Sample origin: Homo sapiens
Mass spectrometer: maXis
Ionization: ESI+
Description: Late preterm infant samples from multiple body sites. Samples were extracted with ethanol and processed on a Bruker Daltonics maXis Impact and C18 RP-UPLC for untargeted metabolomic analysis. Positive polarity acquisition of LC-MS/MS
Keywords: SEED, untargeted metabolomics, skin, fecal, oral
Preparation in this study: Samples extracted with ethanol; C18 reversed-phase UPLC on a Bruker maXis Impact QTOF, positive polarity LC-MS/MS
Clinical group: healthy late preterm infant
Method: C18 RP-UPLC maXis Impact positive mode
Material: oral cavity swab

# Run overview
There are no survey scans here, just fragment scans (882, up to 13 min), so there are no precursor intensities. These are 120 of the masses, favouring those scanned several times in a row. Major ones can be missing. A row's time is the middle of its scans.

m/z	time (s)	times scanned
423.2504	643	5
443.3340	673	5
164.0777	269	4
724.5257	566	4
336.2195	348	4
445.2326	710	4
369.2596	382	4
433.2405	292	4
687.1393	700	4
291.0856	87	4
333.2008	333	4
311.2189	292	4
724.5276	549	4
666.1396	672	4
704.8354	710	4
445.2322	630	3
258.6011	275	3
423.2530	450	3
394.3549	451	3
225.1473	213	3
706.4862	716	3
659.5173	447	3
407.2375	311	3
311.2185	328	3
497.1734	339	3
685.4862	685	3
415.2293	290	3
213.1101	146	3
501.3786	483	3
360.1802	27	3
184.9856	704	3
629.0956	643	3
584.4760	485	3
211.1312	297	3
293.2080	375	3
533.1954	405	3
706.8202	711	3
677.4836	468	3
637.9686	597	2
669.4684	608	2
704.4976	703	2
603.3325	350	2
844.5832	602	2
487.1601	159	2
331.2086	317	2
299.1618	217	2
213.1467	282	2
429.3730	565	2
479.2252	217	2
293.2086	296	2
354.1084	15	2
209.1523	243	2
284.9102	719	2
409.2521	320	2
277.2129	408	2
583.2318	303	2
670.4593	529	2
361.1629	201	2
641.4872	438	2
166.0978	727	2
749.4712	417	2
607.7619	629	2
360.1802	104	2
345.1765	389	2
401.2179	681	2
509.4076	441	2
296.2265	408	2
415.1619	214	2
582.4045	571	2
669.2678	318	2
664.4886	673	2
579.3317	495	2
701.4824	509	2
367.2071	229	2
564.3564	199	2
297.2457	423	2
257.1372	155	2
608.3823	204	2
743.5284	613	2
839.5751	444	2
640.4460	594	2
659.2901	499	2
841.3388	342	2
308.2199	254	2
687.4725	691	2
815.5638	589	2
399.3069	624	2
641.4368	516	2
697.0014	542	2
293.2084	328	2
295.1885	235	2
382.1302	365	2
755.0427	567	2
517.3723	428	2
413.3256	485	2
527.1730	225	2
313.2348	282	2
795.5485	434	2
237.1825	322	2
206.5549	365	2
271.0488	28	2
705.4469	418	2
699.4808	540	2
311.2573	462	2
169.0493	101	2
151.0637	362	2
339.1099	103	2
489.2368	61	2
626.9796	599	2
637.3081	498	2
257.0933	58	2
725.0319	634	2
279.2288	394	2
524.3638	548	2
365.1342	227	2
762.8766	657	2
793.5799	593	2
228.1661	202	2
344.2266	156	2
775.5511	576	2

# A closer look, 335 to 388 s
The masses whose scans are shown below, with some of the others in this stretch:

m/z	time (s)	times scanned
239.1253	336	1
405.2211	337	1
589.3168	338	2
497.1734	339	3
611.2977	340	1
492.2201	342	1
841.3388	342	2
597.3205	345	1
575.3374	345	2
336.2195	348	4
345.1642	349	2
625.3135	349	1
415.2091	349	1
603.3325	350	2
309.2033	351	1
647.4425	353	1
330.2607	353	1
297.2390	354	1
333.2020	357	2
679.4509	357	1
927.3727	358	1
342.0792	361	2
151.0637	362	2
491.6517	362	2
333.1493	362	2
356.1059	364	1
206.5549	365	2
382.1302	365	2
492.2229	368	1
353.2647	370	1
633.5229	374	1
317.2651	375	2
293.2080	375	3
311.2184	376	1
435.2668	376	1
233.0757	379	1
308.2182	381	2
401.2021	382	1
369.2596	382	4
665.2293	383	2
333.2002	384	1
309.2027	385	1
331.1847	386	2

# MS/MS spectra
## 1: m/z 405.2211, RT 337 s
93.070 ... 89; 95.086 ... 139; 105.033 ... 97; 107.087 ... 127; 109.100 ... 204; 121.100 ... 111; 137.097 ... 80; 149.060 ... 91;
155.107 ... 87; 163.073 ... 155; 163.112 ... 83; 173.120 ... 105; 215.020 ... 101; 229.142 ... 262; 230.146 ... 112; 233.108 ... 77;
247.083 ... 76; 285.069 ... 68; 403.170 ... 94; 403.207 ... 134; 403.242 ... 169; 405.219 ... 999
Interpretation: Fragments with one fitting formula: 107.087 C8H11+, 95.086 C7H11+.

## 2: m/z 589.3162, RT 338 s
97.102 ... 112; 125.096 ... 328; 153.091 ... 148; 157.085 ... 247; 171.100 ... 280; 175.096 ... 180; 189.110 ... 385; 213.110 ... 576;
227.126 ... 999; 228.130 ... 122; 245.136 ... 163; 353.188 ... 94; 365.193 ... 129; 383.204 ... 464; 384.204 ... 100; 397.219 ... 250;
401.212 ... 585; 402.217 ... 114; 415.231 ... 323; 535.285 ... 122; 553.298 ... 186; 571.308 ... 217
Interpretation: Tentative composition C29H49O12+.
Assigned peaks: 97.102 = C7H13+ | 125.096 = C8H13O+ | 153.091 = C9H13O2+ | 157.085 = C8H13O3+ | 171.100 = C9H15O3+ | 175.096 = C8H15O4+ | 189.110 = C9H17O4+ | 213.110 = C11H17O4+ | 227.126 = C12H19O4+ | 245.136 = C12H21O5+ | 365.193 = C20H29O6+ | 383.204 = C20H31O7+ | 397.219 = C21H33O7+ | 401.212 = C20H33O8+ | 415.231 = C21H35O8+ | 535.285 = C29H43O9+ loss of 3 H2O | 553.298 = C29H45O10+ loss of 2 H2O | 571.308 = C29H47O11+ loss of H2O

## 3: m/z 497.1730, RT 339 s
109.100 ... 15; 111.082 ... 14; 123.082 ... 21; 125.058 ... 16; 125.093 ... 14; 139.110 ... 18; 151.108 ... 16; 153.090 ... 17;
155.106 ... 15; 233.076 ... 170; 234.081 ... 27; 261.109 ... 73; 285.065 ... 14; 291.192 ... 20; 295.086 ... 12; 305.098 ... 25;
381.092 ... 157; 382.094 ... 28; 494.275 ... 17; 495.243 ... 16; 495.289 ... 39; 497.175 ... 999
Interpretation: Ion C25H30NaO9+, likely [M+Na]+ of C25H30O9; structure open. A better scan would help confirm this. Estimated probability 0.85.
Assigned peaks: 111.082 = C7H11O+ | 123.082 = C8H11O+ | 125.093 = C6H14NaO+ | 151.108 = C8H16NaO+ | 233.076 = C11H14NaO4+ | 305.098 = C14H18NaO6+ | 381.092 = C19H18NaO7+ | 497.175 = C25H30NaO9+ precursor

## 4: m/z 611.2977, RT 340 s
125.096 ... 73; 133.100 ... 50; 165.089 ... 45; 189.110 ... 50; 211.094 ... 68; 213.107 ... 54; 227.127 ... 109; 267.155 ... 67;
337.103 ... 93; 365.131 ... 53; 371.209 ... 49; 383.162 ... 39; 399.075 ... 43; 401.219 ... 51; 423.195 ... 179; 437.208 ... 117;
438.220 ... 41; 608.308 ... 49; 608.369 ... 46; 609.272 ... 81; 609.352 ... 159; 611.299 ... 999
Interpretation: Tentative composition C29H48NaO12+.
Assigned peaks: 125.096 = C8H13O+ | 211.094 = C9H16NaO4+ | 267.155 = C13H24NaO4+ | 371.209 = C19H31O7+ | 423.195 = C20H32NaO8+ | 611.299 = C29H48NaO12+ precursor

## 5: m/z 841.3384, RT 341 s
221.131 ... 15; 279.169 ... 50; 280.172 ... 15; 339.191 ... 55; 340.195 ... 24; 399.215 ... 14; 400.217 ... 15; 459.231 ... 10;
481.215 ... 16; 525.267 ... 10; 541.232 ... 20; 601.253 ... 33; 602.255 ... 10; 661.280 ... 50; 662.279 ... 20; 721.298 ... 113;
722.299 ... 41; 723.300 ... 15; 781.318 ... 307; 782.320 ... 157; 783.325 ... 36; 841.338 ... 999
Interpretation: Mass differences fit C2H4O2 to 781.318, C6H12O6 to 661.280.

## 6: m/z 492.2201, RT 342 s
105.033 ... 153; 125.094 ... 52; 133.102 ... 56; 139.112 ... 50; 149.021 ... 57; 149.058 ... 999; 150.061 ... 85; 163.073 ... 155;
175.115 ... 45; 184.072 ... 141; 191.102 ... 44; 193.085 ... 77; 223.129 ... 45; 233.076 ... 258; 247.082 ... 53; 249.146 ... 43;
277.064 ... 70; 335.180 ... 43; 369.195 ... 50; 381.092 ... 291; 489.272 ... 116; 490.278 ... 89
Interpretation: Appears at about the same time as scan 3, and the two masses fit one molecule, C25H30O9, as [M+Na]+ there and [M+NH4]+ here. The ion is then C25H34NO9+.
Assigned peaks: 105.033 = C7H5O+ | 125.094 = C8H13O+ | 133.102 = C10H13+ | 139.112 = C9H15O+ | 149.058 = C9H9O2+ | 193.085 = C11H13O3+ | 247.082 = C10H15O7+ | 249.146 = C15H21O3+

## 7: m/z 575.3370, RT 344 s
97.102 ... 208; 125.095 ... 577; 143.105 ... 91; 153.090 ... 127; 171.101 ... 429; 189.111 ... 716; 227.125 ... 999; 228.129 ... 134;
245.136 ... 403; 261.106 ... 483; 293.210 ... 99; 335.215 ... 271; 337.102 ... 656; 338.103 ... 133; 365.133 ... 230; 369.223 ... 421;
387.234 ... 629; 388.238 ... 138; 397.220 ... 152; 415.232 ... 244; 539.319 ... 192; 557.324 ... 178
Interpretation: Tentative composition C29H51O11+.
Assigned peaks: 97.102 = C7H13+ | 125.095 = C8H13O+ | 143.105 = C8H15O2+ | 153.090 = C9H13O2+ | 171.101 = C9H15O3+ | 189.111 = C9H17O4+ | 227.125 = C12H19O4+ | 245.136 = C12H21O5+ | 293.210 = C18H29O3+ | 369.223 = C20H33O6+ | 387.234 = C20H35O7+ | 397.220 = C21H33O7+ | 415.232 = C21H35O8+ | 539.319 = C29H47O9+ loss of 2 H2O

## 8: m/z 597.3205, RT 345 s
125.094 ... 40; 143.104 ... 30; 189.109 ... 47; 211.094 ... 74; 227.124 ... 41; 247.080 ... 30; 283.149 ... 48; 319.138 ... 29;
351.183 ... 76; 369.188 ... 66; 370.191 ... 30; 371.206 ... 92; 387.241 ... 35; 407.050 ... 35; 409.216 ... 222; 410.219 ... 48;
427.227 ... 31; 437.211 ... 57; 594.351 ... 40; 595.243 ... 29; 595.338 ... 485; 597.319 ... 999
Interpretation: The ion is C29H50NaO11+. Estimated probability 0.96. Likely class: Glycerolipids. A better scan would help confirm this.
Assigned peaks: 125.094 = C6H14NaO+ | 227.124 = C10H20NaO4+ | 351.183 = C19H27O6+ | 387.241 = C20H35O7+ | 409.216 = C20H34NaO7+ | 427.227 = C20H36NaO8+ | 437.211 = C21H34NaO8+ | 597.319 = C29H50NaO11+ precursor

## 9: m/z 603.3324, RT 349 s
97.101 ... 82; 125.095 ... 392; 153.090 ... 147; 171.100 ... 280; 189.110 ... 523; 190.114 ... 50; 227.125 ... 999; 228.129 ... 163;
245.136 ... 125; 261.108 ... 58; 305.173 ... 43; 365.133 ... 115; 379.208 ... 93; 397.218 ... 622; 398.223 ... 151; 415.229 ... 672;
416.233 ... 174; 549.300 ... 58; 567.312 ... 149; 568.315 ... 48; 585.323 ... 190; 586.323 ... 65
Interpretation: Tentative composition C30H51O12+. Another ion of the same compound would help confirm this. Estimated probability 0.88.
Assigned peaks: 97.101 = C7H13+ | 125.095 = C8H13O+ | 153.090 = C9H13O2+ | 189.110 = C9H17O4+ | 227.125 = C12H19O4+ | 245.136 = C12H21O5+ | 305.173 = C18H25O4+ | 379.208 = C21H31O6+ | 397.218 = C21H33O7+ | 415.229 = C21H35O8+ | 549.300 = C30H45O9+ loss of 3 H2O | 567.312 = C30H47O10+ loss of 2 H2O | 585.323 = C30H49O11+ loss of H2O

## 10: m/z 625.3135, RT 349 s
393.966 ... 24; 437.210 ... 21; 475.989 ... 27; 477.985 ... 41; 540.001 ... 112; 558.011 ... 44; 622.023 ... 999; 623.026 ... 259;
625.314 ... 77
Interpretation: Tentative composition C30H50NaO12+. A better scan would help confirm this. Some main peaks are unassigned, so the spectrum may be mixed.

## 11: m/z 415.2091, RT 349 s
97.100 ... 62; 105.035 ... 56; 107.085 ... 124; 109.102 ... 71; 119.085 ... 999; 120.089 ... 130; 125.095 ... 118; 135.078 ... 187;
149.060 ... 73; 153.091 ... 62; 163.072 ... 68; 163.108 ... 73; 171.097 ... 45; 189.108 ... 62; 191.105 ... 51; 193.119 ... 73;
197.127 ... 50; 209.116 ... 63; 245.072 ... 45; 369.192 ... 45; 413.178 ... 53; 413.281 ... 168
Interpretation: Tentative composition C24H31O6+. Estimated probability 0.53.
Assigned peaks: 97.100 = C7H13+ | 105.035 = C7H5O+ | 107.085 = C8H11+ | 109.102 = C8H13+ | 119.085 = C9H11+ | 125.095 = C8H13O+ | 149.060 = C9H9O2+ | 153.091 = C9H13O2+ | 191.105 = C12H15O2+ | 209.116 = C12H17O3+

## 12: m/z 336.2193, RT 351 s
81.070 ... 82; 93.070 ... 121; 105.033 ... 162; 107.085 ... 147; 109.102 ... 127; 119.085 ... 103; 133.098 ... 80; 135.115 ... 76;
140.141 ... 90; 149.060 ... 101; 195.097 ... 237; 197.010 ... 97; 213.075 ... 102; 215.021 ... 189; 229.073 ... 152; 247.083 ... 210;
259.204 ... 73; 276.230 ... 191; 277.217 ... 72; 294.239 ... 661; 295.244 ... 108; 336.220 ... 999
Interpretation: Fragments with one fitting formula: 109.102 C8H13+.

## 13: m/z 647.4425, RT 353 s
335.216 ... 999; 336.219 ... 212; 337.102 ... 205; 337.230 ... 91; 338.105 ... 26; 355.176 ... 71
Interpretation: Tentative composition C36H64NaO8+. A better scan would help confirm this. Estimated probability 0.84.
Assigned peaks: 335.216 = C18H32NaO4+

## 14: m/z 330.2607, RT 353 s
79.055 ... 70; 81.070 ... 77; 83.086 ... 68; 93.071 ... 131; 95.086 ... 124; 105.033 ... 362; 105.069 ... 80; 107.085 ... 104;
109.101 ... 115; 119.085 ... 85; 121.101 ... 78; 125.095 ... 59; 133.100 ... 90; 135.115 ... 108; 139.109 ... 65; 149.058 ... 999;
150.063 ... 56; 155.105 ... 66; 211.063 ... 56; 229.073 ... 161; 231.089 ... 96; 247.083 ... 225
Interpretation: Tentative composition C18H36NO4+. A better scan would help confirm this. Estimated probability 0.81.
Assigned peaks: 79.055 = C6H7+ | 81.070 = C6H9+ | 83.086 = C6H11+ | 93.071 = C7H9+ | 95.086 = C7H11+ | 105.033 = C7H5O+ | 105.069 = C8H9+ | 107.085 = C8H11+ | 109.101 = C8H13+ | 119.085 = C9H11+ | 121.101 = C9H13+ | 125.095 = C8H13O+ | 133.100 = C10H13+ | 149.058 = C9H9O2+ | 155.105 = C9H15O2+

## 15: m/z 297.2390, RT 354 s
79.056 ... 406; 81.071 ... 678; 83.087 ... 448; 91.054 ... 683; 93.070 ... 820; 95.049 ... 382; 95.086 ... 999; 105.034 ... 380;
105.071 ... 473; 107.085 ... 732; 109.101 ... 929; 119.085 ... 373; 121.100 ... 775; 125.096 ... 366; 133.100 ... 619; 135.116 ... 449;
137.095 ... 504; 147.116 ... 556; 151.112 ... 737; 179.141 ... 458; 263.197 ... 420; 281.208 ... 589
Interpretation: Tentative composition C18H33O3+. A better scan would help confirm this. Estimated probability 0.88.
Assigned peaks: 79.056 = C6H7+ | 81.071 = C6H9+ | 83.087 = C6H11+ | 91.054 = C7H7+ | 93.070 = C7H9+ | 95.049 = C6H7O+ | 95.086 = C7H11+ | 105.034 = C7H5O+ | 105.071 = C8H9+ | 107.085 = C8H11+ | 109.101 = C8H13+ | 119.085 = C9H11+ | 121.100 = C9H13+ | 125.096 = C8H13O+ | 133.100 = C10H13+ | 135.116 = C10H15+ | 137.095 = C9H13O+ | 147.116 = C11H15+ | 151.112 = C10H15O+ | 281.208 = C17H29O3+ loss of CH4

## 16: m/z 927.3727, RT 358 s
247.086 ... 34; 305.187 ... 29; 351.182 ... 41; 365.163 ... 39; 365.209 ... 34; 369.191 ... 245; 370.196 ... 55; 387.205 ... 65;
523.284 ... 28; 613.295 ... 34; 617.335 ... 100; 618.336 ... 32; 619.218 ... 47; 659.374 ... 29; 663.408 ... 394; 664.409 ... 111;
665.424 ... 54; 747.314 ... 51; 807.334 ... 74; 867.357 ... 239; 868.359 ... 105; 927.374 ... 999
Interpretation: Mass differences fit C2H4O2 to 867.357, C6H12O6 to 747.314.

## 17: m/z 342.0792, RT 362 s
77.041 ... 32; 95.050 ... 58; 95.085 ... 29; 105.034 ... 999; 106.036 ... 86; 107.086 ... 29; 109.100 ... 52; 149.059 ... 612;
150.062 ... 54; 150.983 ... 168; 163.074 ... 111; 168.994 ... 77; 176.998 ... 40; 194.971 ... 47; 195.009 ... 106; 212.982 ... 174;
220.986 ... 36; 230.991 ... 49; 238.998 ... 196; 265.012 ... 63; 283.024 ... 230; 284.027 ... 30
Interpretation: Reads as calcium adduct ion (CaC17H19N2OCl+). Estimated probability 0.55.

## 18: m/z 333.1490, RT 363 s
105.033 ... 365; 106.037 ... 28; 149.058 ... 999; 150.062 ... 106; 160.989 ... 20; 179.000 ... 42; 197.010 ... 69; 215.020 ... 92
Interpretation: Likely Diethylene glycol dibenzoate, O=C(OCCOCCOC(=O)c1ccccc1)c1ccccc1 (C18H18O5, [M+NH4]+). The selected precursor is its M+1 isotope peak. Estimated probability 0.71.

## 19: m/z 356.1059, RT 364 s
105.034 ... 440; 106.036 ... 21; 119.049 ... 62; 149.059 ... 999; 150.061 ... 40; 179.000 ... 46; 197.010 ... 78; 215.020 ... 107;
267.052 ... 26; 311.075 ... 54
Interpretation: Tentative formulas, best first: C15H19FN3O4S+ 0.46; C12H19N3NaO8+ 0.27.

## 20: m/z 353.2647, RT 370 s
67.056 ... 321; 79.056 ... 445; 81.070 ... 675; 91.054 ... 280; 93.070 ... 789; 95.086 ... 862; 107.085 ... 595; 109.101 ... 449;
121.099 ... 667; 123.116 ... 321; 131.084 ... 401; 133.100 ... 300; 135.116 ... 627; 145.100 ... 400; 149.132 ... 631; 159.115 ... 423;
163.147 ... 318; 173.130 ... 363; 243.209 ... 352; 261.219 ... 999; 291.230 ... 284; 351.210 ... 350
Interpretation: A weak lead: MG 18:3, C21H36O4, [M+H]+. Estimated probability 0.56.
Assigned peaks: 79.056 = C6H7+ | 81.070 = C6H9+ | 91.054 = C7H7+ | 93.070 = C7H9+ | 95.086 = C7H11+ | 107.085 = C8H11+ | 109.101 = C8H13+ | 121.099 = C9H13+ | 123.116 = C9H15+ | 131.084 = C10H11+ | 133.100 = C10H13+ | 135.116 = C10H15+ | 145.100 = C11H13+ | 149.132 = C11H17+ | 159.115 = C12H15+ | 163.147 = C12H19+ | 243.209 = C18H27+ | 261.219 = C18H29O+ loss of C3H8O3 | 291.230 = C19H31O2+ loss of C2H6O2

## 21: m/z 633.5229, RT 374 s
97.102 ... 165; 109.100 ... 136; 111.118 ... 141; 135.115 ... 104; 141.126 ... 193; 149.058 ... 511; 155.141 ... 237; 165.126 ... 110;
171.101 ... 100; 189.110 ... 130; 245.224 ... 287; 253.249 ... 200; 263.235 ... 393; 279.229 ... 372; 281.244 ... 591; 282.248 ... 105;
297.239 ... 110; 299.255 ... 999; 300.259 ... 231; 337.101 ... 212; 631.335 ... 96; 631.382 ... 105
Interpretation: Tentative composition C36H73O8+. A better scan would help confirm this. Estimated probability 0.74.
Assigned peaks: 97.102 = C7H13+ | 109.100 = C8H13+ | 111.118 = C8H15+ | 141.126 = C9H17O+ | 149.058 = C9H9O2+ | 165.126 = C11H17O+ | 171.101 = C9H15O3+ | 245.224 = C18H29+ | 263.235 = C18H31O+ | 279.229 = C18H31O2+ | 299.255 = C18H35O3+

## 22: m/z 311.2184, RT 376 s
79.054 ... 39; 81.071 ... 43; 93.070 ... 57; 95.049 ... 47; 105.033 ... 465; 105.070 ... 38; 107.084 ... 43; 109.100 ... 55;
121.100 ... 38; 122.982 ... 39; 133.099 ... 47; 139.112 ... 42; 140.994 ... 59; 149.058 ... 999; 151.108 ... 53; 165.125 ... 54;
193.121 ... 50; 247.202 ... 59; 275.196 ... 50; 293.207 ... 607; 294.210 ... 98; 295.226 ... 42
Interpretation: The ion is C18H31O4+. A better scan would help confirm this. Estimated probability 0.96.
Assigned peaks: 81.071 = C6H9+ | 93.070 = C7H9+ | 95.049 = C6H7O+ | 105.033 = C7H5O+ | 107.084 = C8H11+ | 109.100 = C8H13+ | 133.099 = C10H13+ | 139.112 = C9H15O+ | 149.058 = C9H9O2+ | 193.121 = C12H17O2+

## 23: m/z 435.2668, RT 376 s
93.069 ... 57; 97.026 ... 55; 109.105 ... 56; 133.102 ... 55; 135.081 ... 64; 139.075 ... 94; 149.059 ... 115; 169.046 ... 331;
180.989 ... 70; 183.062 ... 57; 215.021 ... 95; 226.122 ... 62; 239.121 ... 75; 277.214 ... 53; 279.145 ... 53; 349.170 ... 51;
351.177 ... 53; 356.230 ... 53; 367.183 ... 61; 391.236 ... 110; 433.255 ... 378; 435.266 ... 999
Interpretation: Tentative composition C23H40NaO6+. Another ion of the same compound would help confirm this. Estimated probability 0.80.
Assigned peaks: 97.026 = C3H6NaO2+ | 133.102 = C10H13+ | 135.081 = C9H11O+ | 139.075 = C8H11O2+ | 169.046 = C6H10NaO4+ | 183.062 = C7H12NaO4+ | 351.177 = C17H28NaO6+ loss of C6H12

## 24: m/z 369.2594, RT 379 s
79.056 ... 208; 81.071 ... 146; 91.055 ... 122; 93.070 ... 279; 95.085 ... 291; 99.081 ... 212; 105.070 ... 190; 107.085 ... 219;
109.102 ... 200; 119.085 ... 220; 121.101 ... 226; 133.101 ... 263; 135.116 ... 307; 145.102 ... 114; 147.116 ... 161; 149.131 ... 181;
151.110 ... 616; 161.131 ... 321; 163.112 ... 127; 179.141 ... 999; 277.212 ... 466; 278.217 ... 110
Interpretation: Ion C21H37O5+, likely [M+H]+ of C21H36O5; structure open. A better scan would help confirm this. Estimated probability 0.73.
Assigned peaks: 79.056 = C6H7+ | 81.071 = C6H9+ | 91.055 = C7H7+ | 93.070 = C7H9+ | 95.085 = C7H11+ | 99.081 = C6H11O+ | 105.070 = C8H9+ | 107.085 = C8H11+ | 109.102 = C8H13+ | 119.085 = C9H11+ | 121.101 = C9H13+ | 133.101 = C10H13+ | 135.116 = C10H15+ | 145.102 = C11H13+ | 147.116 = C11H15+ | 149.131 = C11H17+ | 151.110 = C10H15O+ | 161.131 = C12H17+ | 163.112 = C11H15O+ | 179.141 = C12H19O+

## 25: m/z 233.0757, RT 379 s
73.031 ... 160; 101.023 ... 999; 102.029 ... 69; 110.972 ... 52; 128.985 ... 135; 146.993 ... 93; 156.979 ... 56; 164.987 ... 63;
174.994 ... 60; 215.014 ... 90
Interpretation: [M+Na]+ of C11H14O4; best candidate, uncertain: 2-(2-Hydroxyethoxy)ethyl benzoate, O=C(OCCOCCO)c1ccccc1. Another ion of the same compound would help confirm this. Estimated probability 0.69.
Assigned peaks: 101.023 = C4H5O3+

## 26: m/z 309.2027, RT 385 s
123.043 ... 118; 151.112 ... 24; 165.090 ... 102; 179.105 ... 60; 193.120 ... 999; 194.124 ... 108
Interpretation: Tentative composition C18H29O4+. A better scan would help confirm this. Estimated probability 0.75.
Assigned peaks: 123.043 = C7H7O2+ | 165.090 = C10H13O2+ | 179.105 = C11H15O2+ | 193.120 = C12H17O2+

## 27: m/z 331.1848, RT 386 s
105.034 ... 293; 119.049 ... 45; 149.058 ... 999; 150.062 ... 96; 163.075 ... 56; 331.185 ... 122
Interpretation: [M+Na]+ of C18H28O4; best candidate, uncertain: 2-(2-heptoxyethoxy)ethyl benzoate, CCCCCCCOCCOCCOC(=O)c1ccccc1. Estimated probability 0.58.
Chance of each structure for C18H28O4 [M+Na]+: 2-(2-heptoxyethoxy)ethyl benzoate, CCCCCCCOCCOCCOC(=O)c1ccccc1 58% | none of these 42%
Assigned peaks: 105.034 = C7H5O+ | 119.049 = C8H7O+ | 331.185 = C18H28NaO4+ precursor

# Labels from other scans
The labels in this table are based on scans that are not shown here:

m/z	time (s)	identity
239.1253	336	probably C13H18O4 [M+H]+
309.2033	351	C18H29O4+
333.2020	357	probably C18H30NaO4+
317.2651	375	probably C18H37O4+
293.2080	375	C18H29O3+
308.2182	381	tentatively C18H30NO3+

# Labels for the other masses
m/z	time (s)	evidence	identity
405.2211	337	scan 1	not assigned
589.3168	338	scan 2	tentatively C29H49O12+
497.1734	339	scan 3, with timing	probably [M+Na]+ of the molecule that gives 492.2201 (C25H30O9)
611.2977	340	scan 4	tentatively C29H48NaO12+
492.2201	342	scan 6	probably C25H30O9 [M+NH4]+
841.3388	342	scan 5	not assigned
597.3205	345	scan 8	probably C29H50NaO11+
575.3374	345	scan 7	tentatively C29H51O11+
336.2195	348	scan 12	not assigned
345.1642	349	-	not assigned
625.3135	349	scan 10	tentatively C30H50NaO12+ (the spectrum may be mixed)
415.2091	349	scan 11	tentatively C24H31O6+
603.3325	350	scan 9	tentatively C30H51O12+
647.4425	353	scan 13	tentatively C36H64NaO8+
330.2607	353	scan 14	tentatively C18H36NO4+
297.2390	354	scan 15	tentatively C18H33O3+
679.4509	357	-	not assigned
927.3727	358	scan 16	not assigned
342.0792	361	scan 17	probably a calcium adduct ion
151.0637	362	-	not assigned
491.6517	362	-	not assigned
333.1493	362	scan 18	perhaps an isotope peak of C18H22NO5+
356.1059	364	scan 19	not assigned
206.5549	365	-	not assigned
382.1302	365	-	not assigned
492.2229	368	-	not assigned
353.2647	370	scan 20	tentatively MG 18:3, C21H36O4 [M+H]+
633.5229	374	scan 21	tentatively C36H73O8+
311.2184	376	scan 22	probably C18H31O4+
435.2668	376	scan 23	tentatively C23H40NaO6+
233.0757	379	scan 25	tentatively 2-(2-Hydroxyethoxy)ethyl benzoate, C11H14O4 [M+Na]+, usually a lab contaminant
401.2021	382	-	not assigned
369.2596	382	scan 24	probably C21H36O5 [M+H]+
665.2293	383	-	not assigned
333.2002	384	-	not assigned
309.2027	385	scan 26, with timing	probably [M+H]+ of the molecule that gives 331.1847 (tentatively 2-(2-heptoxyethoxy)ethyl benzoate), usually a lab contaminant
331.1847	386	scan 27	tentatively 2-(2-heptoxyethoxy)ethyl benzoate, C18H28O4 [M+Na]+, usually a lab contaminant

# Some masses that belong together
- At 342 s, 2 masses probably come from one molecule, C25H30O9: 492.2201 [M+NH4]+ and 497.1734 [M+Na]+.
- At 386 s, 2 masses probably come from one molecule, tentatively 2-(2-heptoxyethoxy)ethyl benzoate (C18H28O4), usually a lab contaminant: 331.1847 [M+Na]+ and 309.2027 [M+H]+.